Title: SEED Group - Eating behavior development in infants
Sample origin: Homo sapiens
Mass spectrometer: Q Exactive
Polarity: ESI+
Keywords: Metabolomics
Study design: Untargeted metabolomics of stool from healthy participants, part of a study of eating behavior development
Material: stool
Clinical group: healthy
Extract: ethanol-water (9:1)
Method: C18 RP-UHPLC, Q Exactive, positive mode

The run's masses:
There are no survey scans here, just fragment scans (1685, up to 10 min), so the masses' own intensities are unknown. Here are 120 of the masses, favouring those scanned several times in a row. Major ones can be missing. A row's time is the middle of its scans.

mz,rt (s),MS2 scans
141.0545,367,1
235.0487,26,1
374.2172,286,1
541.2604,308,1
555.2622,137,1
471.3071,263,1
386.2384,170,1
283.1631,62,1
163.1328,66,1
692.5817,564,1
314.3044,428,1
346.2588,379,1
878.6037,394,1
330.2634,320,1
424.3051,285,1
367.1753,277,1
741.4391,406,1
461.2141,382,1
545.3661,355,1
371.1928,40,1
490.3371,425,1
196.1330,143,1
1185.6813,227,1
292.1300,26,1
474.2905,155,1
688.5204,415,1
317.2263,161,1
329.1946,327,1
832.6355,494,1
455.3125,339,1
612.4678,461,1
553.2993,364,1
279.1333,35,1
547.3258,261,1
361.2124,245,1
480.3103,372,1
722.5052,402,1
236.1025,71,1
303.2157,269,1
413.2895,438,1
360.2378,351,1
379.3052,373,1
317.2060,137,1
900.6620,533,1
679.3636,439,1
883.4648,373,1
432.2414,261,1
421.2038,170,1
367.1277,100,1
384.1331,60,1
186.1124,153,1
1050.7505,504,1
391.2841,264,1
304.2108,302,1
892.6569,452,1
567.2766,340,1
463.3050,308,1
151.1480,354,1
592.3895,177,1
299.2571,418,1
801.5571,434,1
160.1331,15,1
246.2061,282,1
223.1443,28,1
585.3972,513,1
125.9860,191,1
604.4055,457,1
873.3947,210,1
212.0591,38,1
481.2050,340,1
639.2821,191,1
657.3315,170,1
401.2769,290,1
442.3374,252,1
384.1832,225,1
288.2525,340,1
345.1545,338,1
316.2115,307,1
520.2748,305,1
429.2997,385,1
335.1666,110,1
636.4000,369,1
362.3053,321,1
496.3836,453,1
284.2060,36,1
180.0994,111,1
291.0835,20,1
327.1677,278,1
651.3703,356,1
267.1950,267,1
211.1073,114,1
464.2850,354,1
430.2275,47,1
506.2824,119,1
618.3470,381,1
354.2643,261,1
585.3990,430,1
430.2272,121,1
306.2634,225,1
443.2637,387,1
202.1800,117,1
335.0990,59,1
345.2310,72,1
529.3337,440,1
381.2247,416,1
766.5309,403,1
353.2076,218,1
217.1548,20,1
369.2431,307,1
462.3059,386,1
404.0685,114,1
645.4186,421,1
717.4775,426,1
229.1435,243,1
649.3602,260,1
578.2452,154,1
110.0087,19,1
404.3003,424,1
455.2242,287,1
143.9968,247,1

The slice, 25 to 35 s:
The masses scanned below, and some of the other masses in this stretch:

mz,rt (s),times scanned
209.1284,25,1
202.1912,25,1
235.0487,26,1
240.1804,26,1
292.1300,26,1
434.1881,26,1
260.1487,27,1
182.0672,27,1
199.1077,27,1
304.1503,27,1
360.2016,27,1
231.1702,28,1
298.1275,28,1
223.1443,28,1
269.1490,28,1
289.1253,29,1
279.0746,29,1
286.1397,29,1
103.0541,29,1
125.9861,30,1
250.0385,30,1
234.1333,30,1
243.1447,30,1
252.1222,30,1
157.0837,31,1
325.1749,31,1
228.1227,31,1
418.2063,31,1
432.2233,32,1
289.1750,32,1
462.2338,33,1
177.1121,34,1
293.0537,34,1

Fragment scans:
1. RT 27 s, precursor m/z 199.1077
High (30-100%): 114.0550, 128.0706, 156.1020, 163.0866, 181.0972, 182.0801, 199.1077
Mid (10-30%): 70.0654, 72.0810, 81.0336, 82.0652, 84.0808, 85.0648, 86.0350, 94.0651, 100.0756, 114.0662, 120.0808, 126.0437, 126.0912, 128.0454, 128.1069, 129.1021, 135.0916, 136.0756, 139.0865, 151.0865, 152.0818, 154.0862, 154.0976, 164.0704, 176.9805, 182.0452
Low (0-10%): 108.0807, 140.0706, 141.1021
Ion formula C9H15N2O3+; adduct and structure open. Confidence 0.99.
Peaks:
70.0654 = C4H8N+
72.0810 = C4H10N+
81.0336 = C5H5O+
82.0652 = C5H8N+
84.0808 = C5H10N+
85.0648 = C5H9O+
94.0651 = C6H8N+
100.0756 = C5H10NO+ (loss of C4H5NO2)
108.0807 = C7H10N+ (loss of C2H5NO3)
114.0550 = C5H8NO2+ (loss of C4H7NO)
120.0808 = C8H10N+ (loss of CH5NO3)
126.0912 = C7H12NO+ (loss of C2H3NO2)
128.0706 = C6H10NO2+ (loss of C3H5NO)
128.1069 = C7H14NO+ (loss of C2HNO2)
129.1021 = C6H13N2O+ (loss of C3H2O2)
135.0916 = C8H11N2+ (loss of CH2O2 + H2O)
136.0756 = C8H10NO+ (loss of CH5NO2)
139.0865 = C7H11N2O+ (loss of C2H4O2)
140.0706 = C7H10NO2+ (loss of C2H5NO)
141.1021 = C7H13N2O+ (loss of C2H2O2)
151.0865 = C8H11N2O+ (loss of CH4O2)
154.0862 = C8H12NO2+ (loss of CH3NO)
156.1020 = C8H14NO2+ (loss of HNCO)
163.0866 = C9H11N2O+ (loss of 2 H2O)
164.0704 = C9H10NO2+ (loss of H2O + NH3)
181.0972 = C9H13N2O2+ (loss of H2O)
182.0801 = C9H12NO3+ (loss of NH3)
199.1077 = precursor

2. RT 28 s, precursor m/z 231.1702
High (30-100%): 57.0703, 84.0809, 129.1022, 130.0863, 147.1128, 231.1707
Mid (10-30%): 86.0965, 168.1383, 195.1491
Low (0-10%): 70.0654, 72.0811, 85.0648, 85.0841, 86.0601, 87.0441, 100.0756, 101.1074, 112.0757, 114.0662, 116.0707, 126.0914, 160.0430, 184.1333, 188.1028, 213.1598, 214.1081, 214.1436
Likely formula C11H22N2O3 ([M+H]+, ion C11H23N2O3+). Confidence 0.98. Class: Carboxylic acids and derivatives.
Structure candidates for C11H22N2O3 [M+H]+, most likely first:
6-amino-2-(3-methylbutanoylamino)hexanoic acid, CC(C)CC(=O)NC(CCCCN)C(=O)O (12%)
Lys-C5:0, CCCCC(=O)NC(CCCCN)C(=O)O (in silico) (12%)
2-amino-6-(pentanoylamino)hexanoic acid, CCCCC(=O)NCCCCC(N)C(=O)O (in silico) (3%)
something else (73%)
Peaks:
57.0703 = C4H9+
84.0809 = C5H10N+
85.0648 = C5H9O+
86.0965 = C5H12N+
100.0756 = C5H10NO+
112.0757 = C6H10NO+
129.1022 = C6H13N2O+
130.0863 = C6H12NO2+
147.1128 = C6H15N2O2+ (loss of C5H8O)
168.1383 = C10H18NO+ (loss of CH5NO2)
195.1491 = C11H19N2O+ (loss of 2 H2O)
213.1598 = C11H21N2O2+ (loss of H2O)
214.1436 = C11H20NO3+ (loss of NH3)
231.1707 = precursor

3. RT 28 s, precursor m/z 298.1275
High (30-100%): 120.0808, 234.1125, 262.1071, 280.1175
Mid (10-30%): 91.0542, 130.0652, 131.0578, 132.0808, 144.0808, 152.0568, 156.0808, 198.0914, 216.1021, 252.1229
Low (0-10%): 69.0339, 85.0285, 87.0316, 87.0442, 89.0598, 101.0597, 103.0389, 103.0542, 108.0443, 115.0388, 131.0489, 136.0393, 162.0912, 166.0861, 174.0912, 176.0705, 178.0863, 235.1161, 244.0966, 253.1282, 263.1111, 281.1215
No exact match. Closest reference: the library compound, O=CC(NC(Cc1ccccc1)C(=O)O)C(O)C(O)C(O)CO ([M+H]+ 328.1391), shifted by -30.0106 (-CH2O). Formula C14H19NO6, [M+H]+. The scaffold is a hypothesis.
Peaks:
69.0339 = C4H5O+
85.0285 = C4H5O2+
87.0442 = C4H7O2+
91.0542 = C7H7+
103.0542 = C8H7+
120.0808 = C8H10N+
130.0652 = C9H8N+
131.0489 = C9H7O+
132.0808 = C9H10N+
144.0808 = C10H10N+
156.0808 = C11H10N+
162.0912 = C10H12NO+
166.0861 = C9H12NO2+
174.0912 = C11H12NO+
178.0863 = C10H12NO2+
198.0914 = C13H12NO+
216.1021 = C13H14NO2+
234.1125 = C13H16NO3+ (loss of CH2O2 + H2O)
244.0966 = C14H14NO3+ (loss of 3 H2O)
252.1229 = C13H18NO4+ (loss of CH2O2)
262.1071 = C14H16NO4+ (loss of 2 H2O)
280.1175 = C14H18NO5+ (loss of H2O)

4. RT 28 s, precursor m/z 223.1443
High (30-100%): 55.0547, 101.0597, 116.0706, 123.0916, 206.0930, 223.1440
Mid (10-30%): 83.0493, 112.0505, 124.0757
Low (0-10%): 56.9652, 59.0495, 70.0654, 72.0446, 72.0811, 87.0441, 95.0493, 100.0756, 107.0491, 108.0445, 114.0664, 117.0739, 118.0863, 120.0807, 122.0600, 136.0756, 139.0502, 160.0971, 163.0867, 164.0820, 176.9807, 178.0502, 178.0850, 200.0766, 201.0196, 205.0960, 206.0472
Ion formula C12H19N2O2+; adduct and structure open. Confidence 0.96.
Peaks:
55.0547 = C4H7+
59.0495 = C3H7O+
70.0654 = C4H8N+
83.0493 = C5H7O+
87.0441 = C4H7O2+
95.0493 = C6H7O+
101.0597 = C5H9O2+
107.0491 = C7H7O+
108.0445 = C6H6NO+
116.0706 = C5H10NO2+
120.0807 = C8H10N+
122.0600 = C7H8NO+
123.0916 = C7H11N2+
124.0757 = C7H10NO+ (loss of C5H9NO)
139.0502 = C6H7N2O2+ (loss of C6H12)
223.1440 = precursor

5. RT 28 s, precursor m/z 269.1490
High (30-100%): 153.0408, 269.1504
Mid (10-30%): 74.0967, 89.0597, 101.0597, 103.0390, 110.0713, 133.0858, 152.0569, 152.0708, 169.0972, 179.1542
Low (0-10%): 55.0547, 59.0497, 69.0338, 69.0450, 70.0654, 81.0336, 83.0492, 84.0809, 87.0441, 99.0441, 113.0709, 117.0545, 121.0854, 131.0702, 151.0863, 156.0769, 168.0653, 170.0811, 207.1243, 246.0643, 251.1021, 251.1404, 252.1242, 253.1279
Ion formula C13H21N2O4+; adduct and structure open. This ion alone may not settle the call. Confidence 0.94.
Peaks:
55.0547 = C4H7+
59.0497 = C3H7O+
69.0338 = C4H5O+
69.0450 = C3H5N2+
70.0654 = C4H8N+
74.0967 = C4H12N+
81.0336 = C5H5O+
83.0492 = C5H7O+
84.0809 = C5H10N+
87.0441 = C4H7O2+
89.0597 = C4H9O2+
99.0441 = C5H7O2+
101.0597 = C5H9O2+
103.0390 = C4H7O3+
113.0709 = C5H9N2O+
117.0545 = C5H9O3+
121.0854 = C5H13O3+
131.0702 = C6H11O3+
133.0858 = C6H13O3+
151.0863 = C8H11N2O+
152.0708 = C8H10NO2+
168.0653 = C8H10NO3+
169.0972 = C8H13N2O2+
170.0811 = C8H12NO3+ (loss of C5H9NO)
179.1542 = C11H19N2+ (loss of C2H2O4)
207.1243 = C12H17NO2+•
251.1404 = C13H19N2O3+ (loss of H2O)
252.1242 = C13H18NO4+ (loss of NH3)
269.1504 = precursor

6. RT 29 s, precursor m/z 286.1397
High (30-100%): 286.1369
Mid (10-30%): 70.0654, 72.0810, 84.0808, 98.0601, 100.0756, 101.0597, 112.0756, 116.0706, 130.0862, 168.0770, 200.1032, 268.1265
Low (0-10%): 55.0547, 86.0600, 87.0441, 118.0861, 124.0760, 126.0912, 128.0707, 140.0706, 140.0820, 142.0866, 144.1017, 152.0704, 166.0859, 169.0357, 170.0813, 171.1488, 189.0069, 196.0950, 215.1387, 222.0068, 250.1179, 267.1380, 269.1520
Losses from the precursor: 2 H2O to 250.1179, C6H10O4 to 140.0820. Small ions: 170.0813 C8H12NO3+, 142.0866 C7H12NO2+, 140.0706 C7H10NO2+, 128.0707 C6H10NO2+, 124.0760 C7H10NO+, 118.0861 C5H12NO2+, 116.0706 C5H10NO2+, 98.0601 C5H8NO+, 87.0441 C4H7O2+, 86.0600 C4H8NO+, 84.0808 C5H10N+, 72.0810 C4H10N+, 70.0654 C4H8N+, 55.0547 C4H7+. Often a marker: 84.0808 (lysine or pipecolate immonium), 70.0654 (proline immonium); isomers are possible.

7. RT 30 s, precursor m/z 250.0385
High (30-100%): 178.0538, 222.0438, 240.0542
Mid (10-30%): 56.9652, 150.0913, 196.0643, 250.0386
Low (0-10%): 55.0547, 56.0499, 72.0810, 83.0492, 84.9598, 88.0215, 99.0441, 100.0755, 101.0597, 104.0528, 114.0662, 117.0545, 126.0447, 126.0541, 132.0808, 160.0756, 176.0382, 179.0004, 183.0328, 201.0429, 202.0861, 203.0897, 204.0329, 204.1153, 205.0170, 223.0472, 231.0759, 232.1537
Reads as calcium adduct ion (CaC10H12NO4+). Confidence 0.94.

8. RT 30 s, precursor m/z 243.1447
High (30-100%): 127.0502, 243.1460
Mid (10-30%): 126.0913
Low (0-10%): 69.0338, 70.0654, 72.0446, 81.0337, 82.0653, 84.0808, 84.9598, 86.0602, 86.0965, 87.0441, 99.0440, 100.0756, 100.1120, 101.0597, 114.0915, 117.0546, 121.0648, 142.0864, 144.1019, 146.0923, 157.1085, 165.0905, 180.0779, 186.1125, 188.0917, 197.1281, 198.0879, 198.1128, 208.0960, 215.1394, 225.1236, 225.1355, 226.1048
Ion formula probably C10H19N4O3+. A better scan would help confirm this. Confidence 0.67.
Peaks:
69.0338 = C4H5O+
70.0654 = C4H8N+
72.0446 = C3H6NO+
81.0337 = C5H5O+
82.0653 = C5H8N+
84.0808 = C5H10N+
86.0602 = C4H8NO+
86.0965 = C5H12N+
87.0441 = C4H7O2+
99.0440 = C5H7O2+
100.0756 = C5H10NO+
100.1120 = C6H14N+
101.0597 = C5H9O2+
114.0915 = C6H12NO+
117.0546 = C5H9O3+
121.0648 = C8H9O+
126.0913 = C7H12NO+
127.0502 = C5H7N2O2+
142.0864 = C7H12NO2+
144.1019 = C7H14NO2+ (loss of C3H5N3O)
146.0923 = C5H12N3O2+ (loss of C5H7NO)
157.1085 = C6H13N4O+ (loss of C4H6O2)
186.1125 = C9H16NO3+ (loss of CH3N3)
198.0879 = C8H12N3O3+ (loss of C2H7N)
225.1355 = C10H17N4O2+ (loss of H2O)
243.1460 = precursor

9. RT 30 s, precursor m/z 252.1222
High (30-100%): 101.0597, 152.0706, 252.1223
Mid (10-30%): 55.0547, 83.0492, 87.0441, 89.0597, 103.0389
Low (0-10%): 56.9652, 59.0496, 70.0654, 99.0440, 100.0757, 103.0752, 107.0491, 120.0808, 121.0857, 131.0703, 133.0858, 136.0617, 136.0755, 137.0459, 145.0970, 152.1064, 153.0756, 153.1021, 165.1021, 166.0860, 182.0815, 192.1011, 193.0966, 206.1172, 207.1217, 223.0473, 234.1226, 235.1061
Ion formula C13H18NO4+; adduct and structure open. Confidence 1.00.
Peaks:
55.0547 = C4H7+
59.0496 = C3H7O+
70.0654 = C4H8N+
83.0492 = C5H7O+
87.0441 = C4H7O2+
89.0597 = C4H9O2+
101.0597 = C5H9O2+
103.0389 = C4H7O3+
107.0491 = C7H7O+
120.0808 = C8H10N+
121.0857 = C5H13O3+
131.0703 = C6H11O3+
133.0858 = C6H13O3+
152.0706 = C8H10NO2+
152.1064 = C9H14NO+
166.0860 = C9H12NO2+ (loss of C4H6O2)
206.1172 = C12H16NO2+ (loss of CH2O2)
252.1223 = precursor

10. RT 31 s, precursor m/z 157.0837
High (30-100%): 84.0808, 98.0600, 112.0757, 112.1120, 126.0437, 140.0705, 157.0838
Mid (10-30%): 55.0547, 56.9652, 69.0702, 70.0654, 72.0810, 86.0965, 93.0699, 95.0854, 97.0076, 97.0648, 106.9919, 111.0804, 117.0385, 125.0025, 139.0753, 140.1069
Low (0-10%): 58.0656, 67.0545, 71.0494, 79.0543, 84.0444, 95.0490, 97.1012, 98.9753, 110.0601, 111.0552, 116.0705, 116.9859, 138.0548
Small ions: 116.0705 C5H10NO2+, 111.0552 C5H7N2O+, 110.0601 C6H8NO+, 84.0808 C5H10N+, 84.0444 C4H6NO+. Often a marker: 84.0808 (lysine or pipecolate immonium); isomers are possible.

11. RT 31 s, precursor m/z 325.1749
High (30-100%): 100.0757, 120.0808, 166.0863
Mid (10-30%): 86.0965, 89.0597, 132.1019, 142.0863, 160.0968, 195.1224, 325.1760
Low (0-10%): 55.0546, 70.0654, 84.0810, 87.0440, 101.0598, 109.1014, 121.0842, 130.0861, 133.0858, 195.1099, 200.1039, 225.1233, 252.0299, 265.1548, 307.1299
Likely formula C16H24N2O5 ([M+H]+, ion C16H25N2O5+). A better scan would help confirm this. Confidence 0.72.
Peaks:
84.0810 = C5H10N+
86.0965 = C5H12N+
89.0597 = C4H9O2+
100.0757 = C5H10NO+
120.0808 = C8H10N+
132.1019 = C6H14NO2+
133.0858 = C6H13O3+
142.0863 = C7H12NO2+
160.0968 = C7H14NO3+
166.0863 = C9H12NO2+
195.1224 = C8H19O5+
265.1548 = C14H21N2O3+ (loss of C2H4O2)
325.1760 = precursor

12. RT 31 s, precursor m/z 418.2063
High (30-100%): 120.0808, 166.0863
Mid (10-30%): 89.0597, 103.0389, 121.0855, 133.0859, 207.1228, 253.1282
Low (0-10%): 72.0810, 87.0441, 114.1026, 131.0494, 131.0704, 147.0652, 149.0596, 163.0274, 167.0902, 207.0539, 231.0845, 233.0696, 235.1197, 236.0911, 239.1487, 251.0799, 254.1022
Small ions: 131.0704 C6H11O3+, 120.0808 C8H10N+, 103.0389 C4H7O3+, 89.0597 C4H9O2+, 87.0441 C4H7O2+. Often a marker: 120.0808 (phenylalanine immonium), 89.0597 (polyethylene glycol unit); isomers are possible.

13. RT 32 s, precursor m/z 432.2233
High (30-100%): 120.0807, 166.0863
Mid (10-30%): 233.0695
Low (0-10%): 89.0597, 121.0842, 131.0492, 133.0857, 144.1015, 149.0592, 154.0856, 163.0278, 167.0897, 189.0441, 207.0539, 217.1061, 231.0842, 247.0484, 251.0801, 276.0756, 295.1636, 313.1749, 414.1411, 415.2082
Small ions: 120.0807 C8H10N+, 89.0597 C4H9O2+. Often a marker: 120.0807 (phenylalanine immonium); isomers are possible.

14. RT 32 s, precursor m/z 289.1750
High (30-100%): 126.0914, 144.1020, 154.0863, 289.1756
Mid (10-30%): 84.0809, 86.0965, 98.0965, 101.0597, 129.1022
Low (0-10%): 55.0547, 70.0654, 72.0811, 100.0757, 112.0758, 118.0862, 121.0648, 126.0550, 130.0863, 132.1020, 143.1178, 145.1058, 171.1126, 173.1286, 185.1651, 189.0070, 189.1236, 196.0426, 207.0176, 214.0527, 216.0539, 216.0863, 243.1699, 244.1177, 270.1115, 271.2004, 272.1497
Likely formula C13H24N2O5 ([M+H]+, ion C13H25N2O5+). Confidence 0.93. Class: Carboxylic acids and derivatives.
Peaks:
72.0811 = C4H10N+
84.0809 = C5H10N+
86.0965 = C5H12N+
98.0965 = C6H12N+
100.0757 = C5H10NO+
101.0597 = C5H9O2+
126.0914 = C7H12NO+
129.1022 = C6H13N2O+
130.0863 = C6H12NO2+
144.1020 = C7H14NO2+
154.0863 = C8H12NO2+
173.1286 = C8H17N2O2+
216.0863 = C9H14NO5+ (loss of C4H11N)
243.1699 = C12H23N2O3+ (loss of CH2O2)
272.1497 = C13H22NO5+ (loss of NH3)
289.1756 = precursor

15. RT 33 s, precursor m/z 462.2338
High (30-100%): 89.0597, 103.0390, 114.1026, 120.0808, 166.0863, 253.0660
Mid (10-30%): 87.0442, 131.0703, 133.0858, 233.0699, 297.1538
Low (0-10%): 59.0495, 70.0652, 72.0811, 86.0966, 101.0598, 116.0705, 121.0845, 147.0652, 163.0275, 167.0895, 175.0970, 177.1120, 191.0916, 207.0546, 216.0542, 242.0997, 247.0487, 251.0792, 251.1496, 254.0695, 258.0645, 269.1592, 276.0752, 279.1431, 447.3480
Small ions: 131.0703 C6H11O3+, 120.0808 C8H10N+, 103.0390 C4H7O3+, 89.0597 C4H9O2+, 87.0442 C4H7O2+, 72.0811 C4H10N+. Often a marker: 120.0808 (phenylalanine immonium), 89.0597 (polyethylene glycol unit); isomers are possible.

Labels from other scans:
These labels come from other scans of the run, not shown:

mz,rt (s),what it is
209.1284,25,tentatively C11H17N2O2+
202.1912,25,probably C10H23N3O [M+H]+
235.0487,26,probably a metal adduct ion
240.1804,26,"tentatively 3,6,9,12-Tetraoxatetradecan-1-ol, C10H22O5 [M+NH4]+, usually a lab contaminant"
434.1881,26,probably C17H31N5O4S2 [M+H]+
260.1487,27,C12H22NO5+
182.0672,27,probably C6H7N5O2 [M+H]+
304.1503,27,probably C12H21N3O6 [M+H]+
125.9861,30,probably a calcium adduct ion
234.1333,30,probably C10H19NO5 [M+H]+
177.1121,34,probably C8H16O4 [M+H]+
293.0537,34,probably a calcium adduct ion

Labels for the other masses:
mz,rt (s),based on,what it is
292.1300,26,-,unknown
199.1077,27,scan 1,C9H15N2O3+
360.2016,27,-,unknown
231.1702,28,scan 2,probably C11H22N2O3 [M+H]+
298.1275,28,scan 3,probably C14H19NO6 [M+H]+
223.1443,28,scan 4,C12H19N2O2+
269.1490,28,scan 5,probably C13H21N2O4+
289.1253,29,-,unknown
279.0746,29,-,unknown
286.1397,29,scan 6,unknown
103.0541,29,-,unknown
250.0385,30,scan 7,probably a calcium adduct ion
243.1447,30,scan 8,tentatively C10H19N4O3+
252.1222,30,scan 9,C13H18NO4+
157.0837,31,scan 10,unknown
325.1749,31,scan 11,probably C16H24N2O5 [M+H]+
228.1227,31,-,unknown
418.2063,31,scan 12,unknown
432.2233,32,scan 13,unknown
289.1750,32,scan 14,probably C13H24N2O5 [M+H]+
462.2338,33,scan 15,unknown